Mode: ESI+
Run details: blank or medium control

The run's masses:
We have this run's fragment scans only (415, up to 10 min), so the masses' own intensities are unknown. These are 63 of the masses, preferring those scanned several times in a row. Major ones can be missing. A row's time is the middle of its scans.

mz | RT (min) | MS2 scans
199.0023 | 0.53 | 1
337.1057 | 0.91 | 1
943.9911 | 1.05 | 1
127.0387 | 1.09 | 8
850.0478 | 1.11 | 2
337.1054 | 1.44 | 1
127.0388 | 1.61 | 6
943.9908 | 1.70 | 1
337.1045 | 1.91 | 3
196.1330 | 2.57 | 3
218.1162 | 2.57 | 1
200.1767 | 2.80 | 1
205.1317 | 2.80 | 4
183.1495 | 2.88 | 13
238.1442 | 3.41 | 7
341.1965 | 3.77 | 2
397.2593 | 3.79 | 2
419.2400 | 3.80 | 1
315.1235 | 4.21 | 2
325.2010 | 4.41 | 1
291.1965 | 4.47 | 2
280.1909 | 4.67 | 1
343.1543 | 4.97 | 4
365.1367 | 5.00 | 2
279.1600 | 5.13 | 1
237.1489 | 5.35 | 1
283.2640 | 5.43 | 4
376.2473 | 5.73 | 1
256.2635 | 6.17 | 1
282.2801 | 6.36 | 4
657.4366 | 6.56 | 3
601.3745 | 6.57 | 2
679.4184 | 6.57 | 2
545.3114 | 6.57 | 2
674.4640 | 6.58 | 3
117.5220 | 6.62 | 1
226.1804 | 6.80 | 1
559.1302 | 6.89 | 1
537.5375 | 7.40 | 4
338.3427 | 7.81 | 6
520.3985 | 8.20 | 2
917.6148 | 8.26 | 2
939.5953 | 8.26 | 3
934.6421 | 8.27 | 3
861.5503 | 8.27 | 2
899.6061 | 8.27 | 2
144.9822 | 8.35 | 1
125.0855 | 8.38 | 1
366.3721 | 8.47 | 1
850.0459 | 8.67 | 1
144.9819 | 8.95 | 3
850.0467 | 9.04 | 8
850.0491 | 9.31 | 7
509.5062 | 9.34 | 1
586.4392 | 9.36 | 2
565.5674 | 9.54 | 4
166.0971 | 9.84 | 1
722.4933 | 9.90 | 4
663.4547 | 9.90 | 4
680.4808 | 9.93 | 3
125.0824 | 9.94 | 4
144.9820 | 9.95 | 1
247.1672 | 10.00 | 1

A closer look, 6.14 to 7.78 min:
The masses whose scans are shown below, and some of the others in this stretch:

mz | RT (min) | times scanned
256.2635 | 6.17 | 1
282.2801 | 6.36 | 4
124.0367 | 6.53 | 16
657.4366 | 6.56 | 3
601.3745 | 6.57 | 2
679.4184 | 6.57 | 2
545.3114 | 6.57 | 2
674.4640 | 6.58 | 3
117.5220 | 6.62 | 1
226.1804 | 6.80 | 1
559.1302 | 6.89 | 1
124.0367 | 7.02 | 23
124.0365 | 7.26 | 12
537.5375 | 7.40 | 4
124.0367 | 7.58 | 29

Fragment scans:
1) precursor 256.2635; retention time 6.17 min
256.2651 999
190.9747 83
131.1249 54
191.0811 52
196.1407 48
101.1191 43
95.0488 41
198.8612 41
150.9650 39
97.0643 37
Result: Composition C16H34NO+; not identified further. A better scan would help confirm this.

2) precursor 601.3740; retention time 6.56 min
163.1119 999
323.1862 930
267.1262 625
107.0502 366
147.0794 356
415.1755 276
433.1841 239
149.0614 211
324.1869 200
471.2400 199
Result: Best ion formula, uncertain: C35H53O8+. Confidence 0.63.
Peak assignments: 147.0794 C10H11O+; 163.1119 C11H15O+; 323.1862 C18H27O5+; 415.1755 C23H27O7+; 433.1841 C23H29O8+; 471.2400 C27H35O7+
Candidates for C35H52O8 [M+H]+, with the chance of each: CC(C)(C)c1cc(CCC(=O)OCC(CO)(CO)COC(=O)CCc2cc(C(C)(C)C)c(O)c(C(C)(C)C)c2)ccc1O (in silico): 16%; none of these: 84%

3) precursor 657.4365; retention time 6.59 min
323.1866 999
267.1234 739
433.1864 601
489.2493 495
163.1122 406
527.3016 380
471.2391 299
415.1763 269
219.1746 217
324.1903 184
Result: [M+H]+ of C39H60O8; best candidate, uncertain: CC(C)(C)c1cc(CCC(=O)OCC(CO)(CO)COC(=O)CCc2cc(C(C)(C)C)c(O)c(C(C)(C)C)c2)cc(C(C)(C)C)c1O. Confidence 0.63. Likely class: Benzene and substituted derivatives.
Peak assignments: 163.1122 C11H15O+; 219.1746 C15H23O+; 267.1234 C14H19O5+; 323.1866 C18H27O5+; 415.1763 C23H27O7+; 433.1864 C23H29O8+; 471.2391 C27H35O7+; 489.2493 C27H37O8+; 527.3016 C31H43O7+
Candidates for C39H60O8 [M+H]+, with the chance of each: CC(C)(C)c1cc(CCC(=O)OCC(CO)(CO)COC(=O)CCc2cc(C(C)(C)C)c(O)c(C(C)(C)C)c2)cc(C(C)(C)C)c1O: 63%; CC(C)(C)c1cc(CCC(=O)OCC(C)(COC(=O)CCc2cc(C(C)(C)C)c(O)c(C(C)(C)C)c2)C(O)O)cc(C(C)(C)C)c1O: 7%; none of these: 30%

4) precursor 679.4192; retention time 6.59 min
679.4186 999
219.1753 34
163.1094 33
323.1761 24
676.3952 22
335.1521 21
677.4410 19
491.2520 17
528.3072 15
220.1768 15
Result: Appears at about the same time as scan 3, and the two masses fit one molecule, C39H60O8, as [M+H]+ there and [M+Na]+ here. That would make the ion C39H60NaO8+.

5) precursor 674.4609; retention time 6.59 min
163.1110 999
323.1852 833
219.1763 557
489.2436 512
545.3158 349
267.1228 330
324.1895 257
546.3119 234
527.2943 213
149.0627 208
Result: Comes out with scan 3, and together they fit one molecule, C39H60O8, as [M+H]+ there and [M+NH4]+ here. So this ion is probably C39H64NO8+.

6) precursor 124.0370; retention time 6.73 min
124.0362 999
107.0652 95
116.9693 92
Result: Best ion formula, uncertain: C4H7NNaO2+. A better scan would help confirm this.

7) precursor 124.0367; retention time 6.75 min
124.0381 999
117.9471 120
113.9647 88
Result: Best ion formula, uncertain: C4H7NNaO2+. A better scan would help confirm this.

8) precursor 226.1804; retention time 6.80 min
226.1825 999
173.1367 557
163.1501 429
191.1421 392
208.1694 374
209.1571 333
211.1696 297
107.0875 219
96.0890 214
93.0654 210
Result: Neutral losses: H2O to 208.1694, H2O + NH3 to 191.1421.

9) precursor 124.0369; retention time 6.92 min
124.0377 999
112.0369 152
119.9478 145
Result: Best ion formula, uncertain: C4H7NNaO2+. A better scan would help confirm this. Confidence 0.63.

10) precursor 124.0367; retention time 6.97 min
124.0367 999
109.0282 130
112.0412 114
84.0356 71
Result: Best ion formula, uncertain: C4H7NNaO2+. A better scan would help confirm this.

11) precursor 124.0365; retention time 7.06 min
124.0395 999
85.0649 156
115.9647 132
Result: Best ion formula, uncertain: C4H7NNaO2+. A better scan would help confirm this.

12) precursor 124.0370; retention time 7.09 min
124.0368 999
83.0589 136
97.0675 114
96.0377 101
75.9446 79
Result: Best ion formula, uncertain: C4H7NNaO2+. A better scan would help confirm this.

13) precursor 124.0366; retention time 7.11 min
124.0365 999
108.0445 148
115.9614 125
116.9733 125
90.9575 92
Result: Best ion formula, uncertain: C4H7NNaO2+. A better scan would help confirm this.

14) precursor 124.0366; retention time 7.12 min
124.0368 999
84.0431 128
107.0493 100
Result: Best ion formula, uncertain: C4H7NNaO2+. A better scan would help confirm this.

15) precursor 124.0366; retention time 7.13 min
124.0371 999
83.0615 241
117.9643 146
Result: Best ion formula, uncertain: C4H7NNaO2+. A better scan would help confirm this.

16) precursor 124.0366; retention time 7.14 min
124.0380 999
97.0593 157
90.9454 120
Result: Best ion formula, uncertain: C4H7NNaO2+. A better scan would help confirm this.

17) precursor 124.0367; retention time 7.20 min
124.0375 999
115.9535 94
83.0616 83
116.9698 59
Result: Best ion formula, uncertain: C4H7NNaO2+. A better scan would help confirm this.

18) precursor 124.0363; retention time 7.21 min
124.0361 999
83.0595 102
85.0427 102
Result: Best ion formula, uncertain: C4H7NNaO2+. A better scan would help confirm this.

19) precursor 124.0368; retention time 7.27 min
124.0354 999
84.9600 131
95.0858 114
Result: Best ion formula, uncertain: C4H7NNaO2+. A better scan would help confirm this.

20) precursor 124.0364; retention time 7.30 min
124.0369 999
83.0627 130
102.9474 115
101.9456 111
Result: Best ion formula, uncertain: C4H7NNaO2+. A better scan would help confirm this.

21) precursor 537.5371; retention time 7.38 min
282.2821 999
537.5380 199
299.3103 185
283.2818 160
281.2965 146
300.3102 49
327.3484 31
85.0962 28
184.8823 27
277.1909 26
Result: Composition C34H69N2O2+; not identified further. A better scan would help confirm this. Much of the strong signal is not assigned to this ion.

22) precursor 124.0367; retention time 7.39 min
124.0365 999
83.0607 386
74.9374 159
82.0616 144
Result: Best ion formula, uncertain: C4H7NNaO2+. A better scan would help confirm this.

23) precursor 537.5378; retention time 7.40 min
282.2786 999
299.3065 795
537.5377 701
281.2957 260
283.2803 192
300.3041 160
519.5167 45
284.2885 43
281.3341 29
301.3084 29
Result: [M+H]+ of C34H68N2O2; a weak lead is N-[2-(hexadecanoylamino)ethyl]hexadecanamide, CCCCCCCCCCCCCCCC(=O)NCCNC(=O)CCCCCCCCCCCCCCC or something close to it. Confidence 0.65. Likely class: Fatty Acyls.
Peak assignments: 281.2957 C18H37N2+; 282.2786 C18H36NO+; 299.3065 C18H39N2O+; 537.5377 C34H69N2O2+ precursor

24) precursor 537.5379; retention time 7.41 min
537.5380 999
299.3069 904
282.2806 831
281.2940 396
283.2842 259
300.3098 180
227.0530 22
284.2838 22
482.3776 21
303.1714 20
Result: [M+H]+ of C34H68N2O2; a weak lead is N-[2-(hexadecanoylamino)ethyl]hexadecanamide, CCCCCCCCCCCCCCCC(=O)NCCNC(=O)CCCCCCCCCCCCCCC or something close to it. Confidence 0.60. Likely class: Fatty Acyls. A better scan would help confirm this.
Peak assignments: 281.2940 C18H37N2+; 282.2806 C18H36NO+; 299.3069 C18H39N2O+; 537.5380 C34H69N2O2+ precursor

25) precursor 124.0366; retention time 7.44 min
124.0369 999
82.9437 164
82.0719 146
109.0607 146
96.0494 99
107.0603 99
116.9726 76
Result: Best ion formula, uncertain: C4H7NNaO2+. A better scan would help confirm this.

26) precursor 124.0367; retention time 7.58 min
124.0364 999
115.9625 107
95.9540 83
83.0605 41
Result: Best ion formula, uncertain: C4H7NNaO2+. A better scan would help confirm this.

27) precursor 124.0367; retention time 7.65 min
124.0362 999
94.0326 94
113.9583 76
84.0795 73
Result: Best ion formula, uncertain: C4H7NNaO2+. A better scan would help confirm this.

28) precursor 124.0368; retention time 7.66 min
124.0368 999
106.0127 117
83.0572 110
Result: Best ion formula, uncertain: C4H7NNaO2+. A better scan would help confirm this.

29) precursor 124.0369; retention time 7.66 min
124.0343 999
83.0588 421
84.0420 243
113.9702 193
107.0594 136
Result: Best ion formula, uncertain: C4H7NNaO2+. A better scan would help confirm this.

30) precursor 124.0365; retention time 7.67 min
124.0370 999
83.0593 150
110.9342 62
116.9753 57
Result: Best ion formula, uncertain: C4H7NNaO2+. A better scan would help confirm this.

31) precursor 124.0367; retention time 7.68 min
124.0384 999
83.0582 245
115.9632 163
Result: Best ion formula, uncertain: C4H7NNaO2+. A better scan would help confirm this.

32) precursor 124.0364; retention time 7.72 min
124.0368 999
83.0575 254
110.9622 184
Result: Best ion formula, uncertain: C4H7NNaO2+. A better scan would help confirm this.

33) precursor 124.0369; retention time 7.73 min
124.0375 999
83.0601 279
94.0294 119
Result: Best ion formula, uncertain: C4H7NNaO2+. A better scan would help confirm this.

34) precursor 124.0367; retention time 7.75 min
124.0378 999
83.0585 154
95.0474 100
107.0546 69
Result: Best ion formula, uncertain: C4H7NNaO2+. A better scan would help confirm this.

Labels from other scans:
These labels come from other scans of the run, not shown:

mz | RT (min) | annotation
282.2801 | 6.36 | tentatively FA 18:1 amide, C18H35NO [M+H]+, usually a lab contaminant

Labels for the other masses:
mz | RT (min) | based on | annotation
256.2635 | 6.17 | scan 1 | probably C16H34NO+
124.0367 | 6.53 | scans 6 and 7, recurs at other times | tentatively C4H7NNaO2+ (perhaps background, or a peak's tail)
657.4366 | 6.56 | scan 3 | tentatively CC(C)(C)c1cc(CCC(=O)OCC(CO)(CO)COC(=O)CCc2cc(C(C)(C)C)c(O)c(C(C)(C)C)c2)cc(C(C)(C)C)c1O, C39H60O8 [M+H]+, usually a lab contaminant
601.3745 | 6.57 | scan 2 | tentatively C35H53O8+
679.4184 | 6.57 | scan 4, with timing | probably [M+Na]+ of the molecule that gives 657.4366 (C39H60O8), usually a lab contaminant
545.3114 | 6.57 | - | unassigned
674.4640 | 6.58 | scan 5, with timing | probably [M+NH4]+ of the molecule that gives 657.4366 (C39H60O8), usually a lab contaminant
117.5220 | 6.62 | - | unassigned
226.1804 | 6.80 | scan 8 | unassigned
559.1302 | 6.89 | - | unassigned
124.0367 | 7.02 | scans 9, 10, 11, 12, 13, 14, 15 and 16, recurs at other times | tentatively C4H7NNaO2+ (perhaps background, or a peak's tail)
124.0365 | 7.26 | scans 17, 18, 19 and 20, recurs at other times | tentatively C4H7NNaO2+ (perhaps background, or a peak's tail)
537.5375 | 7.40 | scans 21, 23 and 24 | tentatively N-[2-(hexadecanoylamino)ethyl]hexadecanamide or an isomer, C34H68N2O2 [M+H]+, usually a lab contaminant
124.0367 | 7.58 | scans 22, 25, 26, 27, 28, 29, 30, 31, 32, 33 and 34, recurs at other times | tentatively C4H7NNaO2+ (perhaps background, or a peak's tail)

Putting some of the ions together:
- At 6.56 min, 3 masses probably come from one molecule, tentatively CC(C)(C)c1cc(CCC(=O)OCC(CO)(CO)COC(=O)CCc2cc(C(C)(C)C)c(O)c(C(C)(C)C)c2)cc(C(C)(C)C)c1O (C39H60O8), usually a lab contaminant: 657.4366 [M+H]+, 679.4184 [M+Na]+ and 674.4640 [M+NH4]+.